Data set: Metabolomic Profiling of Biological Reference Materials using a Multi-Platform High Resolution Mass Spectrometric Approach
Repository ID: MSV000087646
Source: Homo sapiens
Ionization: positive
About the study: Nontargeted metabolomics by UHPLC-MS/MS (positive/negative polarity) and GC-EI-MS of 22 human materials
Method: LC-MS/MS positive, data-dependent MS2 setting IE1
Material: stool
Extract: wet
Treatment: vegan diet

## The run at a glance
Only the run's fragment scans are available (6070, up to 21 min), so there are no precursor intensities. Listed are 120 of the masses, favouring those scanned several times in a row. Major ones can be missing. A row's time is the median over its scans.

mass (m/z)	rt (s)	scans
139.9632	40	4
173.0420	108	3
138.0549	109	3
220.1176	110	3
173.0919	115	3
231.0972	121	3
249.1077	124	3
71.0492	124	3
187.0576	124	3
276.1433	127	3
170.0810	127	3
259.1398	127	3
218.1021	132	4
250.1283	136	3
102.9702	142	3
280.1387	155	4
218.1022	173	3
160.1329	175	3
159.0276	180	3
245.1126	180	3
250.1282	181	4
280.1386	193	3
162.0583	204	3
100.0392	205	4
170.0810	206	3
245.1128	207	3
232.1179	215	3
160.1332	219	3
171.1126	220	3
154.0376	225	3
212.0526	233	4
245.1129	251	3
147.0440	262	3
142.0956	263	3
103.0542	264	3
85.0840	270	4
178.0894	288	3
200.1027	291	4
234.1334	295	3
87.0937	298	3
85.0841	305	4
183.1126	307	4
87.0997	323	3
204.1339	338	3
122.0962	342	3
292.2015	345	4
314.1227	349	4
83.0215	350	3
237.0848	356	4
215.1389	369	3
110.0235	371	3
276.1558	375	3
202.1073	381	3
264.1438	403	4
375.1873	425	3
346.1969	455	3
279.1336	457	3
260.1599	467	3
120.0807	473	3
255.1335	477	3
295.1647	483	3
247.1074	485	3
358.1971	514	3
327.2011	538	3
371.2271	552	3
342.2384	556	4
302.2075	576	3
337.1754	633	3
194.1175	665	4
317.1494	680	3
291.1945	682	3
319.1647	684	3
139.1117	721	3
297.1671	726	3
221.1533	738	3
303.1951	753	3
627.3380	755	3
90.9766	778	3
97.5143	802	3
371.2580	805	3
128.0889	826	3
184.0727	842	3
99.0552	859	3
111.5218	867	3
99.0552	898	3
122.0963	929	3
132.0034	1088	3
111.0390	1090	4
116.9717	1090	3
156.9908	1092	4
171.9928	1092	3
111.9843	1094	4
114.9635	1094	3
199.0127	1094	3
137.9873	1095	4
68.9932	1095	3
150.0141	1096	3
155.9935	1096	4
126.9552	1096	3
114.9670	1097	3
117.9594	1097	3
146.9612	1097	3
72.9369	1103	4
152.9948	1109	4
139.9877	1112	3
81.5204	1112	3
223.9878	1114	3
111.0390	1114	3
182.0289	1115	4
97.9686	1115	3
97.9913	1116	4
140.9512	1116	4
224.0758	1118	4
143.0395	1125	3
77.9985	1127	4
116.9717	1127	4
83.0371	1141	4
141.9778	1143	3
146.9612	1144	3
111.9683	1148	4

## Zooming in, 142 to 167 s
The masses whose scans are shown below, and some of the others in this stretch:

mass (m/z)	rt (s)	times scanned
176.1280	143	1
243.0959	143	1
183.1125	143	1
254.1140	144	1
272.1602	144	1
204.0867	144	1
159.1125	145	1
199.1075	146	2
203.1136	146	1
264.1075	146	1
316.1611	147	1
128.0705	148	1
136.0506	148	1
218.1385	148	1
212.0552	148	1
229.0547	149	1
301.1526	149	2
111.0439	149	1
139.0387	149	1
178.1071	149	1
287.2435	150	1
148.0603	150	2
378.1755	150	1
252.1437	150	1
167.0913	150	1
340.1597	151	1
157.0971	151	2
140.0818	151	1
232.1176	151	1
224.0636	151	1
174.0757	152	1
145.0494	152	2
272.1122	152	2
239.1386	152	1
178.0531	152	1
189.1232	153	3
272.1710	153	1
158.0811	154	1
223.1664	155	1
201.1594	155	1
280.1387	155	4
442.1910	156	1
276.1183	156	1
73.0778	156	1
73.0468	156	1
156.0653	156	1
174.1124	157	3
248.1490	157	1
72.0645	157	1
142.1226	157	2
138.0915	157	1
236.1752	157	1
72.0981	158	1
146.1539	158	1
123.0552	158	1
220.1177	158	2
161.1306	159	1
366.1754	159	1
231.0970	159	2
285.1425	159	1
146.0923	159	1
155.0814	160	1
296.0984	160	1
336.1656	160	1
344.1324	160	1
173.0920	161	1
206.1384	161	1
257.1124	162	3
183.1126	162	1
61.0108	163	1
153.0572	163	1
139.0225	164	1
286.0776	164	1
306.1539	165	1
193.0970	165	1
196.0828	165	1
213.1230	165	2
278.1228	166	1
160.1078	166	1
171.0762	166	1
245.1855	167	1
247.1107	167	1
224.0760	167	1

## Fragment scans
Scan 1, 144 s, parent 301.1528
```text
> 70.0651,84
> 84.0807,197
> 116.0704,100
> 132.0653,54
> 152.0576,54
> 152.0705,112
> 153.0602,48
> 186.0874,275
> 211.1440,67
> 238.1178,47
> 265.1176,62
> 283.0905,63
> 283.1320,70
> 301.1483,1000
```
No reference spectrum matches. No formula scored well. Small ions: 152.0705 C8H10NO2+, 132.0653 C5H10NO3+, 116.0704 C5H10NO2+, 84.0807 C5H10N+, 70.0651 C4H8N+. Possible markers: 84.0807 (lysine or pipecolate immonium), 70.0651 (proline immonium).

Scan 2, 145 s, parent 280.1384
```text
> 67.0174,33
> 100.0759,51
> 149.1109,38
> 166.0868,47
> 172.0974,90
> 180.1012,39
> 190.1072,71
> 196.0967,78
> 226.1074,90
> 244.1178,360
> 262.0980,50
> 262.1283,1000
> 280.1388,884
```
Ion C11H22NO7+, likely [M+H]+ of C11H21NO7; structure open. Likely class: Carboxylic acids and derivatives.
Candidates for C11H21NO7 [M+H]+, with the chance of each: CC(C)C(NCC(=O)C(O)C(O)C(O)CO)C(=O)O (0.10) | N-(1-Deoxy-1-fructosyl)valine, CC(C)C(NCC1(O)OC(CO)C(O)C1O)C(=O)O (0.08) | N-(1-deoxy-fructopyranos-1-yl)-valine betaine, CC(C)C(NCC1(O)OCC(O)C(O)C1O)C(=O)O (0.08) | not listed (0.74)
Assigned peaks: 100.0759 = C5H10NO+ | 166.0868 = C9H12NO2+ | 172.0974 = C8H14NO3+ | 190.1072 = C8H16NO4+ | 196.0967 = C10H14NO3+ | 226.1074 = C11H16NO4+ | 244.1178 = C11H18NO5+ | 262.1283 = C11H20NO6+ | 280.1388 = C11H22NO7+ (precursor)

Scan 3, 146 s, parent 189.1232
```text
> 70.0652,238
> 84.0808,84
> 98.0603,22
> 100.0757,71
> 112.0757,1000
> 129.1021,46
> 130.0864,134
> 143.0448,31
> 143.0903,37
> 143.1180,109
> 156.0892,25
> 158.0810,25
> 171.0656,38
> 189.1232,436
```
Ion C8H17N2O3+, likely [M+H]+ of C8H16N2O3; structure open.
Candidates for C8H16N2O3 [M+H]+, with the chance of each: CC(=O)NCCCC(N)CC(=O)O (0.30) | N-alpha-acetyllysine, CC(=O)NC(CCCCN)C(=O)O (0.11) | not listed (0.59)
Assigned peaks: 70.0652 = C4H8N+ | 84.0808 = C5H10N+ | 100.0757 = C5H10NO+ | 112.0757 = C6H10NO+ | 129.1021 = C6H13N2O+ | 130.0864 = C6H12NO2+ | 143.1180 = C7H15N2O+ | 189.1232 = C8H17N2O3+ (precursor)

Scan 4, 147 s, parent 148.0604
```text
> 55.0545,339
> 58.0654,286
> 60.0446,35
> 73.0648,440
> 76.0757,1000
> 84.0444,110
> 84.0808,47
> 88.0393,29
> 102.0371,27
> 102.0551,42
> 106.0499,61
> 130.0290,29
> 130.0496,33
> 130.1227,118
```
Ion C5H10NO4+, likely [M+H]+ of C5H9NO4; structure open.
Assigned peaks: 55.0545 = C4H7+ | 58.0654 = C3H8N+ | 73.0648 = C4H9O+ | 76.0757 = C3H10NO+ | 84.0444 = C4H6NO+ | 102.0551 = C4H8NO2+ | 106.0499 = C3H8NO3+

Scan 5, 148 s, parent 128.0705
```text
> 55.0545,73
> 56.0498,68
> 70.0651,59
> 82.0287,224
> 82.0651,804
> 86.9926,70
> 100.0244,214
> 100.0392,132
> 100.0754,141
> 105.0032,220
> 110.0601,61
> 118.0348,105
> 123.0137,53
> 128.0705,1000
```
The ion is C6H10NO2+. Likely class: Carboxylic acids and derivatives.
Assigned peaks: 55.0545 = C4H7+ | 56.0498 = C3H6N+ | 70.0651 = C4H8N+ | 82.0287 = C4H4NO+ | 82.0651 = C5H8N+ | 100.0392 = C4H6NO2+ | 100.0754 = C5H10NO+ | 110.0601 = C6H8NO+ | 128.0705 = C6H10NO2+ (precursor)

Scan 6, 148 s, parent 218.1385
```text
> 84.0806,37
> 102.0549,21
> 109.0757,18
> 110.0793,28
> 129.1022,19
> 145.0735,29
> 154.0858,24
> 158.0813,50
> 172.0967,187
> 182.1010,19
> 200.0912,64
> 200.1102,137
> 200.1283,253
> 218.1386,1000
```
The ion is C10H20NO4+.
Assigned peaks: 84.0806 = C5H10N+ | 102.0549 = C4H8NO2+ | 154.0858 = C8H12NO2+ | 158.0813 = C7H12NO3+ | 172.0967 = C8H14NO3+ | 200.1283 = C10H18NO3+ | 218.1386 = C10H20NO4+ (precursor)

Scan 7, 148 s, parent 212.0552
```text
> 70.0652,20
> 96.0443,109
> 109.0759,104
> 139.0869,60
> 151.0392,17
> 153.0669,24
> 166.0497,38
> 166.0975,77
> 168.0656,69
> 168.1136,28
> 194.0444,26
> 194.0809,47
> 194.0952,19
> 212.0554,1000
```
The ion is C9H10NO5+.

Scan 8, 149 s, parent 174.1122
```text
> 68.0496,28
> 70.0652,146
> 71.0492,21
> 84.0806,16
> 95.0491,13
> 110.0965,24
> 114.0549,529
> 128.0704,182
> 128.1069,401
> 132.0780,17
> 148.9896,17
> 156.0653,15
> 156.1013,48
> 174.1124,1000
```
Ion C8H16NO3+, likely [M+H]+ of C8H15NO3; structure open.
Assigned peaks: 68.0496 = C4H6N+ | 70.0652 = C4H8N+ | 110.0965 = C7H12N+ | 114.0549 = C5H8NO2+ | 128.0704 = C6H10NO2+ | 128.1069 = C7H14NO+ | 156.1013 = C8H14NO2+ | 174.1124 = C8H16NO3+ (precursor)

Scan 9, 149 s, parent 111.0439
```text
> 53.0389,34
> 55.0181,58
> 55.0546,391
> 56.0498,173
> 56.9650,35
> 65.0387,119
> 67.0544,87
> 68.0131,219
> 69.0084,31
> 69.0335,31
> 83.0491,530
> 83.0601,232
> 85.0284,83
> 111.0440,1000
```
The ion is C6H7O2+.
Candidates for C6H6O2 [M+H]+, with the chance of each: Resorcinol, Oc1cccc(O)c1 (0.11) | Hydroquinone, Oc1ccc(O)cc1 (0.05) | not listed (0.84)
Assigned peaks: 53.0389 = C4H5+ | 55.0181 = C3H3O+ | 55.0546 = C4H7+ | 65.0387 = C5H5+ | 67.0544 = C5H7+ | 69.0335 = C4H5O+ | 83.0491 = C5H7O+ | 85.0284 = C4H5O2+ | 111.0440 = C6H7O2+ (precursor)

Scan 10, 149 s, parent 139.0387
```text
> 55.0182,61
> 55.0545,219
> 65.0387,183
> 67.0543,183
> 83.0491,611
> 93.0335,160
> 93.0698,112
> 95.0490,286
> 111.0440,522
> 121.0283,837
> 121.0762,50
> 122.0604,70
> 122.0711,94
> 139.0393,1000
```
The ion is C7H7O3+.
Assigned peaks: 55.0182 = C3H3O+ | 55.0545 = C4H7+ | 65.0387 = C5H5+ | 67.0543 = C5H7+ | 83.0491 = C5H7O+ | 93.0335 = C6H5O+ | 95.0490 = C6H7O+ | 111.0440 = C6H7O2+ | 121.0283 = C7H5O2+ | 139.0393 = C7H7O3+ (precursor)

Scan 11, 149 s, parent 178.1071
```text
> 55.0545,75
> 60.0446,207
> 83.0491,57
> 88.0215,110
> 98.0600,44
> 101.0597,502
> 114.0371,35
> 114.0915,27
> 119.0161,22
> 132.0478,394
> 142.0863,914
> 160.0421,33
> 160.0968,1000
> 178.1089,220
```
Ion C7H16NO4+, likely [M+H]+ of C7H15NO4; structure open.
Assigned peaks: 55.0545 = C4H7+ | 60.0446 = C2H6NO+ | 83.0491 = C5H7O+ | 98.0600 = C5H8NO+ | 101.0597 = C5H9O2+ | 142.0863 = C7H12NO2+ | 160.0968 = C7H14NO3+ | 178.1089 = C7H16NO4+ (precursor)

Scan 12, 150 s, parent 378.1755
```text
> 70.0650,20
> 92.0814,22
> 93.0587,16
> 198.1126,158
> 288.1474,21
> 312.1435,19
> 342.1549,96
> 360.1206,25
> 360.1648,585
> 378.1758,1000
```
Ion C16H28NO9+; neutral C16H27NO9, RDBE 4; structure open.
Assigned peaks: 198.1126 = C10H16NO3+ | 342.1549 = C16H24NO7+ | 360.1648 = C16H26NO8+ | 378.1758 = C16H28NO9+ (precursor)

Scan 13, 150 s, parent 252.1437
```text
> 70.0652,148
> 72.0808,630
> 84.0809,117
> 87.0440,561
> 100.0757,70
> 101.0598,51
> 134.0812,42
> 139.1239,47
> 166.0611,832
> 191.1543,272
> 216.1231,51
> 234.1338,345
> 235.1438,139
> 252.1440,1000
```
Ion formula probably C10H22NO6+.
Assigned peaks: 70.0652 = C4H8N+ | 72.0808 = C4H10N+ | 84.0809 = C5H10N+ | 87.0440 = C4H7O2+ | 100.0757 = C5H10NO+ | 101.0598 = C5H9O2+ | 134.0812 = C5H12NO3+ | 216.1231 = C10H18NO4+ | 234.1338 = C10H20NO5+ | 252.1440 = C10H22NO6+ (precursor)

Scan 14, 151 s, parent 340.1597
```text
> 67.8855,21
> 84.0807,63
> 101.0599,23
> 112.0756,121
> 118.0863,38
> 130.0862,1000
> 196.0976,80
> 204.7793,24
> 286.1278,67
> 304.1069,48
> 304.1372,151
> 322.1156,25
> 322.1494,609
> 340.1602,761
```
Ion C13H26NO9+, likely [M+H]+ of C13H25NO9; structure open.
Assigned peaks: 84.0807 = C5H10N+ | 112.0756 = C6H10NO+ | 130.0862 = C6H12NO2+ | 196.0976 = C10H14NO3+ | 286.1278 = C13H20NO6+ | 322.1494 = C13H24NO8+ | 340.1602 = C13H26NO9+ (precursor)

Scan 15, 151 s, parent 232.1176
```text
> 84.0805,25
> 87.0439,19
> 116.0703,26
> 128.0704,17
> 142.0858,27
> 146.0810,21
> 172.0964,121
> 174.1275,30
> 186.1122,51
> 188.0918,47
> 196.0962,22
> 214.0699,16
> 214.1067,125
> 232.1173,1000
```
The ion is C10H18NO5+.
Assigned peaks: 84.0805 = C5H10N+ | 87.0439 = C4H7O2+ | 116.0703 = C5H10NO2+ | 128.0704 = C6H10NO2+ | 142.0858 = C7H12NO2+ | 146.0810 = C6H12NO3+ | 172.0964 = C8H14NO3+ | 186.1122 = C9H16NO3+ | 188.0918 = C8H14NO4+ | 196.0962 = C10H14NO3+ | 214.1067 = C10H16NO4+ | 232.1173 = C10H18NO5+ (precursor)

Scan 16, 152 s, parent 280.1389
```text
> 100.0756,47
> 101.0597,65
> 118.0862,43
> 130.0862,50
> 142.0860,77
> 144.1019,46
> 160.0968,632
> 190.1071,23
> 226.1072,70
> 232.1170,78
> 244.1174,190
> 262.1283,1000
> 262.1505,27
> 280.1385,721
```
Level 3: related to the [M+H]+ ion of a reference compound, CCCNC(C=O)C(O)C(O)C(O)CO, with +C2H2O2 (+58.0055 Da). That gives C11H21NO7 ([M+H]+). The link is tentative.
Assigned peaks: 100.0756 = C5H10NO+ | 118.0862 = C5H12NO2+ | 130.0862 = C6H12NO2+ | 144.1019 = C7H14NO2+ | 160.0968 = C7H14NO3+ | 190.1071 = C8H16NO4+ | 226.1072 = C11H16NO4+ | 244.1174 = C11H18NO5+ | 262.1283 = C11H20NO6+ | 280.1385 = C11H22NO7+ (precursor)

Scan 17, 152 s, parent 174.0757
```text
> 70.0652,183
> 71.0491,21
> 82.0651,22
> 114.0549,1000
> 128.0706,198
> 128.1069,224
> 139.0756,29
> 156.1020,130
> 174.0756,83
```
Ion C7H12NO4+, likely [M+H]+ of C7H11NO4; structure open.
Assigned peaks: 70.0652 = C4H8N+ | 114.0549 = C5H8NO2+ | 128.0706 = C6H10NO2+ | 174.0756 = C7H12NO4+ (precursor)

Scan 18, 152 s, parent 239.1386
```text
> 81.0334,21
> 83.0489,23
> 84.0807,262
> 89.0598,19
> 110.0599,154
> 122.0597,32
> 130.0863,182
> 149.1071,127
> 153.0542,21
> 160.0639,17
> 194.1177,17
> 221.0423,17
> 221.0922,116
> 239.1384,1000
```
Ion C12H19N2O3+, likely [M+H]+ of C12H18N2O3; structure open.
Candidates for C12H18N2O3 [M+H]+, with the chance of each: 2-amino-6-(2-methyl-4-oxopyridin-1-yl)hexanoic acid, Cc1cc(=O)ccn1CCCCC(N)C(=O)O (0.19) | NC(CCCCNc1ccc(O)cc1)C(=O)O (in silico) (0.09) | not listed (0.72)
Assigned peaks: 81.0334 = C5H5O+ | 83.0489 = C5H7O+ | 84.0807 = C5H10N+ | 110.0599 = C6H8NO+ | 122.0597 = C7H8NO+ | 130.0863 = C6H12NO2+ | 149.1071 = C9H13N2+ | 153.0542 = C8H9O3+ | 194.1177 = C11H16NO2+ | 239.1384 = C12H19N2O3+ (precursor)

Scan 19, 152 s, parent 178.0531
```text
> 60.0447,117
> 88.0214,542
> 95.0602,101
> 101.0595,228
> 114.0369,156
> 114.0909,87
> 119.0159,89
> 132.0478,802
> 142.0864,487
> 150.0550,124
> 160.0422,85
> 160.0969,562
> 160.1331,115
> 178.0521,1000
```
Ion C6H12NO3S+, likely [M+H]+ of C6H11NO3S; structure open.
Candidates for C6H11NO3S [M+H]+, with the chance of each: 5-methyl-1-oxido-1,4-thiazinan-1-ium-3-carboxylic acid, CC1C[S+]([O-])CC(C(=O)O)N1 (0.14) | not listed (0.86)
Assigned peaks: 60.0447 = C2H6NO+ | 88.0214 = C3H6NS+ | 101.0595 = C5H9O2+ | 114.0369 = C5H8NS+ | 114.0909 = C6H12NO+ | 119.0159 = C4H7O2S+ | 132.0478 = C5H10NOS+ | 160.0422 = C6H10NO2S+ | 178.0521 = C6H12NO3S+ (precursor)

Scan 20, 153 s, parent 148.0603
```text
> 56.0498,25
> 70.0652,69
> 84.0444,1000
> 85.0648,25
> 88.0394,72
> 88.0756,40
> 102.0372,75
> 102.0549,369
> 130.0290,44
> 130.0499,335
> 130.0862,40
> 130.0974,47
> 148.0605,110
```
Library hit: glutamic acid; C5H9NO4; [M+H]+; OC(=O)CCC(N)C(=O)O. Class: Organic acids and derivatives > Carboxylic acids and derivatives.
Assigned peaks: 56.0498 = C3H6N+ | 84.0444 = C4H6NO+ | 102.0549 = C4H8NO2+ | 130.0499 = C5H8NO3+ | 148.0605 = C5H10NO4+ (precursor)

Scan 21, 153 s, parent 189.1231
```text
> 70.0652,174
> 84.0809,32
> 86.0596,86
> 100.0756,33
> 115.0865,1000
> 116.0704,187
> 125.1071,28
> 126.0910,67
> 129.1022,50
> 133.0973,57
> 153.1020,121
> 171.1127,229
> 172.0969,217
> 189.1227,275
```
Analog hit: 3-hydroxybutyroyl ornithine | CC(O)CC(=O)NC(CCCN)C(=O)O | [M+H]+ | delta -30.0106 | -CH2O. So [M+H]+ of C8H16N2O3. Treat the relationship as a lead only.
Assigned peaks: 70.0652 = C4H8N+ | 86.0596 = C4H8NO+ | 115.0865 = C5H11N2O+ | 116.0704 = C5H10NO2+ | 126.0910 = C7H12NO+ | 133.0973 = C5H13N2O2+ | 153.1020 = C8H13N2O+ | 171.1127 = C8H15N2O2+ | 172.0969 = C8H14NO3+ | 189.1227 = C8H17N2O3+ (precursor)

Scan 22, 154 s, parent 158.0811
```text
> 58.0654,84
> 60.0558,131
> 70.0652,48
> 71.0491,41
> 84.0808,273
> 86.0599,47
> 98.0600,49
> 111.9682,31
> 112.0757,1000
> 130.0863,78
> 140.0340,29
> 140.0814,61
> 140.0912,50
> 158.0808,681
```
The ion is C7H12NO3+.
Assigned peaks: 58.0654 = C3H8N+ | 70.0652 = C4H8N+ | 71.0491 = C4H7O+ | 84.0808 = C5H10N+ | 86.0599 = C4H8NO+ | 98.0600 = C5H8NO+ | 112.0757 = C6H10NO+ | 130.0863 = C6H12NO2+ | 158.0808 = C7H12NO3+ (precursor)

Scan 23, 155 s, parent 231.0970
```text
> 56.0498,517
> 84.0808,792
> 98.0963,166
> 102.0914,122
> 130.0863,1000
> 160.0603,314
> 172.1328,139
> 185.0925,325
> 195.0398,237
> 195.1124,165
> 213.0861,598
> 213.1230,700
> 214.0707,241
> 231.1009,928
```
The ion is C9H15N2O5+. Likely class: Carboxylic acids and derivatives.
Assigned peaks: 56.0498 = C3H6N+ | 84.0808 = C5H10N+ | 98.0963 = C6H12N+ | 102.0914 = C5H12NO+ | 130.0863 = C6H12NO2+ | 160.0603 = C6H10NO4+ | 185.0925 = C8H13N2O3+ | 213.0861 = C9H13N2O4+ | 214.0707 = C9H12NO5+

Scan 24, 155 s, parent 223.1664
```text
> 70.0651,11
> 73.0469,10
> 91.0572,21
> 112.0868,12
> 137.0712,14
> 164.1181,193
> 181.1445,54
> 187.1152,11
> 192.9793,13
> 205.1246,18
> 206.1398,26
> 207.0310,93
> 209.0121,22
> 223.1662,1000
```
Ion formula probably C10H19N6+.
Assigned peaks: 70.0651 = C4H8N+ | 112.0868 = C5H10N3+ | 164.1181 = C9H14N3+ | 181.1445 = C9H17N4+ | 206.1398 = C10H16N5+ | 223.1662 = C10H19N6+ (precursor)

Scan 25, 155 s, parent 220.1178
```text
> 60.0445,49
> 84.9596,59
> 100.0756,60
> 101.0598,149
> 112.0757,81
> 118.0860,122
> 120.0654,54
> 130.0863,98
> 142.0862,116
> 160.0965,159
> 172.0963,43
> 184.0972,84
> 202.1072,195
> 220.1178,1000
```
Ion C9H18NO5+, likely [M+H]+ of C9H17NO5; structure open.
Assigned peaks: 60.0445 = C2H6NO+ | 100.0756 = C5H10NO+ | 101.0598 = C5H9O2+ | 112.0757 = C6H10NO+ | 118.0860 = C5H12NO2+ | 120.0654 = C4H10NO3+ | 130.0863 = C6H12NO2+ | 142.0862 = C7H12NO2+ | 160.0965 = C7H14NO3+ | 172.0963 = C8H14NO3+ | 184.0972 = C9H14NO3+ | 202.1072 = C9H16NO4+ | 220.1178 = C9H18NO5+ (precursor)

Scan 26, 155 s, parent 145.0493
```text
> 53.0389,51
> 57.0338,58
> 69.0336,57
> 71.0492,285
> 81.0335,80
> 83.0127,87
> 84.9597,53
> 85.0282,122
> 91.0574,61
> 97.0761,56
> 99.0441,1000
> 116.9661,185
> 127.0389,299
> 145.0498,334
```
The ion is C6H9O4+.
Assigned peaks: 53.0389 = C4H5+ | 57.0338 = C3H5O+ | 69.0336 = C4H5O+ | 71.0492 = C4H7O+ | 81.0335 = C5H5O+ | 83.0127 = C4H3O2+ | 85.0282 = C4H5O2+ | 99.0441 = C5H7O2+ | 127.0389 = C6H7O3+ | 145.0498 = C6H9O4+ (precursor)

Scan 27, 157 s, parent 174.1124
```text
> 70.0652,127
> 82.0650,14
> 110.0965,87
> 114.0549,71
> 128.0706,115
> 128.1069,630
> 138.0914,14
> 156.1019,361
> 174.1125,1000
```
Ion C8H16NO3+, likely [M+H]+ of C8H15NO3; structure open. Likely class: Carboxylic acids and derivatives.
Assigned peaks: 70.0652 = C4H8N+ | 110.0965 = C7H12N+ | 114.0549 = C5H8NO2+ | 128.0706 = C6H10NO2+ | 128.1069 = C7H14NO+ | 156.1019 = C8H14NO2+ | 174.1125 = C8H16NO3+ (precursor)

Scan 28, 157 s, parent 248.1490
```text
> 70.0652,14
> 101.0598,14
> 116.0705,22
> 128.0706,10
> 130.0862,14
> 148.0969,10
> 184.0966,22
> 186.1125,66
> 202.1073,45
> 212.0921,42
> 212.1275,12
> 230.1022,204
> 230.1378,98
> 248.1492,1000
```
Ion C11H22NO5+, likely [M+H]+ of C11H21NO5; structure open.
Assigned peaks: 70.0652 = C4H8N+ | 101.0598 = C5H9O2+ | 116.0705 = C5H10NO2+ | 128.0706 = C6H10NO2+ | 130.0862 = C6H12NO2+ | 148.0969 = C6H14NO3+ | 184.0966 = C9H14NO3+ | 186.1125 = C9H16NO3+ | 202.1073 = C9H16NO4+ | 212.1275 = C11H18NO3+ | 230.1378 = C11H20NO4+ | 248.1492 = C11H22NO5+ (precursor)

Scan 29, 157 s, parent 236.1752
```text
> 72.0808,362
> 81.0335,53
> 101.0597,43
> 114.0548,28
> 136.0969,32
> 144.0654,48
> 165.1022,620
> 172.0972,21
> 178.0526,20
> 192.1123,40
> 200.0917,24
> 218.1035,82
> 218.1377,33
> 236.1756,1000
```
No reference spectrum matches. Formula candidates: C13H22N3O+ 0.24. Small ions: 165.1022 C9H13N2O+, 81.0335 C5H5O+, 72.0808 C4H10N+.

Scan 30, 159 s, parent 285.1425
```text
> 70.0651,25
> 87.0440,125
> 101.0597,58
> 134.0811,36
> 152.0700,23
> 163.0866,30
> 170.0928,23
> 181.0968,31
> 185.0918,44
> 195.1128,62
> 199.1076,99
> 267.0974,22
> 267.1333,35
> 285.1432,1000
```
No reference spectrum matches. No formula scored well. Losses from the precursor: H2O to 267.1333. Small ions: 134.0811 C5H12NO3+, 101.0597 C5H9O2+, 87.0440 C4H7O2+, 70.0651 C4H8N+. Possible markers: 70.0651 (proline immonium).

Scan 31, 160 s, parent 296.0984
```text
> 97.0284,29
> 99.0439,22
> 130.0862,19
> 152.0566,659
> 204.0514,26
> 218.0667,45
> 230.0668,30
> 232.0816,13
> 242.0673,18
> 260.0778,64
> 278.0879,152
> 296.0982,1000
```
Ion C11H14N5O5+, likely [M+H]+ of C11H13N5O5; structure open.
Assigned peaks: 97.0284 = C5H5O2+ | 152.0566 = C5H6N5O+ | 218.0667 = C9H8N5O2+ | 230.0668 = C10H8N5O2+ | 260.0778 = C11H10N5O3+ | 278.0879 = C11H12N5O4+ | 296.0982 = C11H14N5O5+ (precursor)

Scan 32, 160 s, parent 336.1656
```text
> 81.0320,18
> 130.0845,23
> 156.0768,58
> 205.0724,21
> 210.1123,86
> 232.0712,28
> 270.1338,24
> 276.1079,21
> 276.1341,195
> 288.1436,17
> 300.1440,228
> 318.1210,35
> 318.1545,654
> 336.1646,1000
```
Ion C14H26NO8+, likely [M+H]+ of C14H25NO8; structure open.
Assigned peaks: 210.1123 = C11H16NO3+ | 300.1440 = C14H22NO6+ | 318.1545 = C14H24NO7+ | 336.1646 = C14H26NO8+ (precursor)

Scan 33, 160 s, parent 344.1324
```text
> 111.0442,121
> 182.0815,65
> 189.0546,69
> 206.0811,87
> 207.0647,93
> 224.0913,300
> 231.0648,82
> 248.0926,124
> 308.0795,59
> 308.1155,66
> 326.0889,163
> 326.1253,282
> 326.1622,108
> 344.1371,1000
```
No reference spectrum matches. No formula scored well. Small ions: 111.0442 C6H7O2+.

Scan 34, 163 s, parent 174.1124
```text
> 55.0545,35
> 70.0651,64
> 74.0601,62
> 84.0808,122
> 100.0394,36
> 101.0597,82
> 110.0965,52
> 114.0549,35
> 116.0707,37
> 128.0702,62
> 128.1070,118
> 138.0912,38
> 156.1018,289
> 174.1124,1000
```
The ion is C8H16NO3+.
Assigned peaks: 55.0545 = C4H7+ | 70.0651 = C4H8N+ | 74.0601 = C3H8NO+ | 84.0808 = C5H10N+ | 100.0394 = C4H6NO2+ | 101.0597 = C5H9O2+ | 110.0965 = C7H12N+ | 114.0549 = C5H8NO2+ | 116.0707 = C5H10NO2+ | 128.0702 = C6H10NO2+ | 128.1070 = C7H14NO+ | 138.0912 = C8H12NO+ | 156.1018 = C8H14NO2+ | 174.1124 = C8H16NO3+ (precursor)

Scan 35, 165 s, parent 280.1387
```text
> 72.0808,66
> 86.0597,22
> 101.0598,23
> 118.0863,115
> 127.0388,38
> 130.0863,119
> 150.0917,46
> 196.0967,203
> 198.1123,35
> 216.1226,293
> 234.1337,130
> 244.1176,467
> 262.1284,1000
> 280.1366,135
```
Level 3: related to the [M+H]+ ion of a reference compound, CC(C)CC(NC(C=O)C(O)C(O)C(O)CO)C(=O)O, with -CH2 (-14.0157 Da). Likely C11H21NO7, observed as [M+H]+. Treat the relationship as a lead only.
Assigned peaks: 72.0808 = C4H10N+ | 118.0863 = C5H12NO2+ | 127.0388 = C6H7O3+ | 150.0917 = C9H12NO+ | 196.0967 = C10H14NO3+ | 198.1123 = C10H16NO3+ | 216.1226 = C10H18NO4+ | 234.1337 = C10H20NO5+ | 244.1176 = C11H18NO5+ | 262.1284 = C11H20NO6+ | 280.1366 = C11H22NO7+ (precursor)

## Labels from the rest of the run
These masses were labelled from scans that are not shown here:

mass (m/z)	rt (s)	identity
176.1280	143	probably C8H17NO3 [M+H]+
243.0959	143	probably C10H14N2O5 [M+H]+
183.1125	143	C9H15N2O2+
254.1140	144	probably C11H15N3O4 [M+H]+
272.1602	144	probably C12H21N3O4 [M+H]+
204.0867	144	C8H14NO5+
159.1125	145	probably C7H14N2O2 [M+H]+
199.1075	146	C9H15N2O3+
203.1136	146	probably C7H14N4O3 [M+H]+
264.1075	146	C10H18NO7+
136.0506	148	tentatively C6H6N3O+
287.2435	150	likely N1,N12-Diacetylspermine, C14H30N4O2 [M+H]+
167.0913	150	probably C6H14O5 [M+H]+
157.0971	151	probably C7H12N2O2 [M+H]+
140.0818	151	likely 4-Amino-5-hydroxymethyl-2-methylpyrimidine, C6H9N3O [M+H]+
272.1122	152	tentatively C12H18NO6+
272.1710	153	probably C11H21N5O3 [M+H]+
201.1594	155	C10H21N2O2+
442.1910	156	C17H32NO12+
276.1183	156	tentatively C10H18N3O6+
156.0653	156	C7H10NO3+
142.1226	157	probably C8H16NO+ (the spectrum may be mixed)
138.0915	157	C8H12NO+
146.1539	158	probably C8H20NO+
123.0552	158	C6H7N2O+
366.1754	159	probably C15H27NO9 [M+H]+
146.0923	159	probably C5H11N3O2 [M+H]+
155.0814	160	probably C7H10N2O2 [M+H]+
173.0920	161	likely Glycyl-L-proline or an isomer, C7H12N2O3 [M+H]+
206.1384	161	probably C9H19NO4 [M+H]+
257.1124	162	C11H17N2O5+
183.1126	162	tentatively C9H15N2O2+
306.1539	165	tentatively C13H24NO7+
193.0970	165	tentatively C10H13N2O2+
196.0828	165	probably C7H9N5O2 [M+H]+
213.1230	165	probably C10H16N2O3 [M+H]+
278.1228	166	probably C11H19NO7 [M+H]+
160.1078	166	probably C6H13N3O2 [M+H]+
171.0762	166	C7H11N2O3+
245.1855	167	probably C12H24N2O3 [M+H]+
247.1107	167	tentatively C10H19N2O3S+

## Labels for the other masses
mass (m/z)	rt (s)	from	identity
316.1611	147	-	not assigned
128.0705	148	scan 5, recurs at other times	C6H10NO2+ (perhaps background, or a peak's tail)
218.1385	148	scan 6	C10H20NO4+
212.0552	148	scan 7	probably C9H10NO5+
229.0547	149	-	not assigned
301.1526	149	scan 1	not assigned
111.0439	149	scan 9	C6H7O2+
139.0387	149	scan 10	C7H7O3+
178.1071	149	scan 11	probably C7H15NO4 [M+H]+
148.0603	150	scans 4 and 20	putatively glutamic acid, C5H9NO4 [M+H]+
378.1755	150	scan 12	C16H28NO9+
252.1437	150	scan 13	tentatively C10H22NO6+
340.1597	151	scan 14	probably C13H25NO9 [M+H]+
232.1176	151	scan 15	C10H18NO5+
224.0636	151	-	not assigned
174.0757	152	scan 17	probably C7H11NO4 [M+H]+
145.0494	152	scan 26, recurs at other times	C6H9O4+ (perhaps background, or a peak's tail)
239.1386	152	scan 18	probably C12H18N2O3 [M+H]+
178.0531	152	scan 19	probably C6H11NO3S [M+H]+
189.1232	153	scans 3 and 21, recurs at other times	probably C8H16N2O3 [M+H]+ (perhaps background, or a peak's tail)
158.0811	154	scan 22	C7H12NO3+
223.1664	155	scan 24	tentatively C10H19N6+
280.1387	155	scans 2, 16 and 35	probably C11H21NO7 [M+H]+
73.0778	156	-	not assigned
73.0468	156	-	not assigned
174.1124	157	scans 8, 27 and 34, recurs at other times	probably C8H15NO3 [M+H]+ (perhaps background, or a peak's tail)
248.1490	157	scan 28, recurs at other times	probably C11H21NO5 [M+H]+ (perhaps background, or a peak's tail)
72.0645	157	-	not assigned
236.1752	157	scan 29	not assigned
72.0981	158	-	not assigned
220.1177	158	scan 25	probably C9H17NO5 [M+H]+
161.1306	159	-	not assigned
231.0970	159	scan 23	C9H15N2O5+
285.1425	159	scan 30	not assigned
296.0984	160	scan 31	probably C11H13N5O5 [M+H]+
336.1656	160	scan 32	probably C14H25NO8 [M+H]+
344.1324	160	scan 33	not assigned
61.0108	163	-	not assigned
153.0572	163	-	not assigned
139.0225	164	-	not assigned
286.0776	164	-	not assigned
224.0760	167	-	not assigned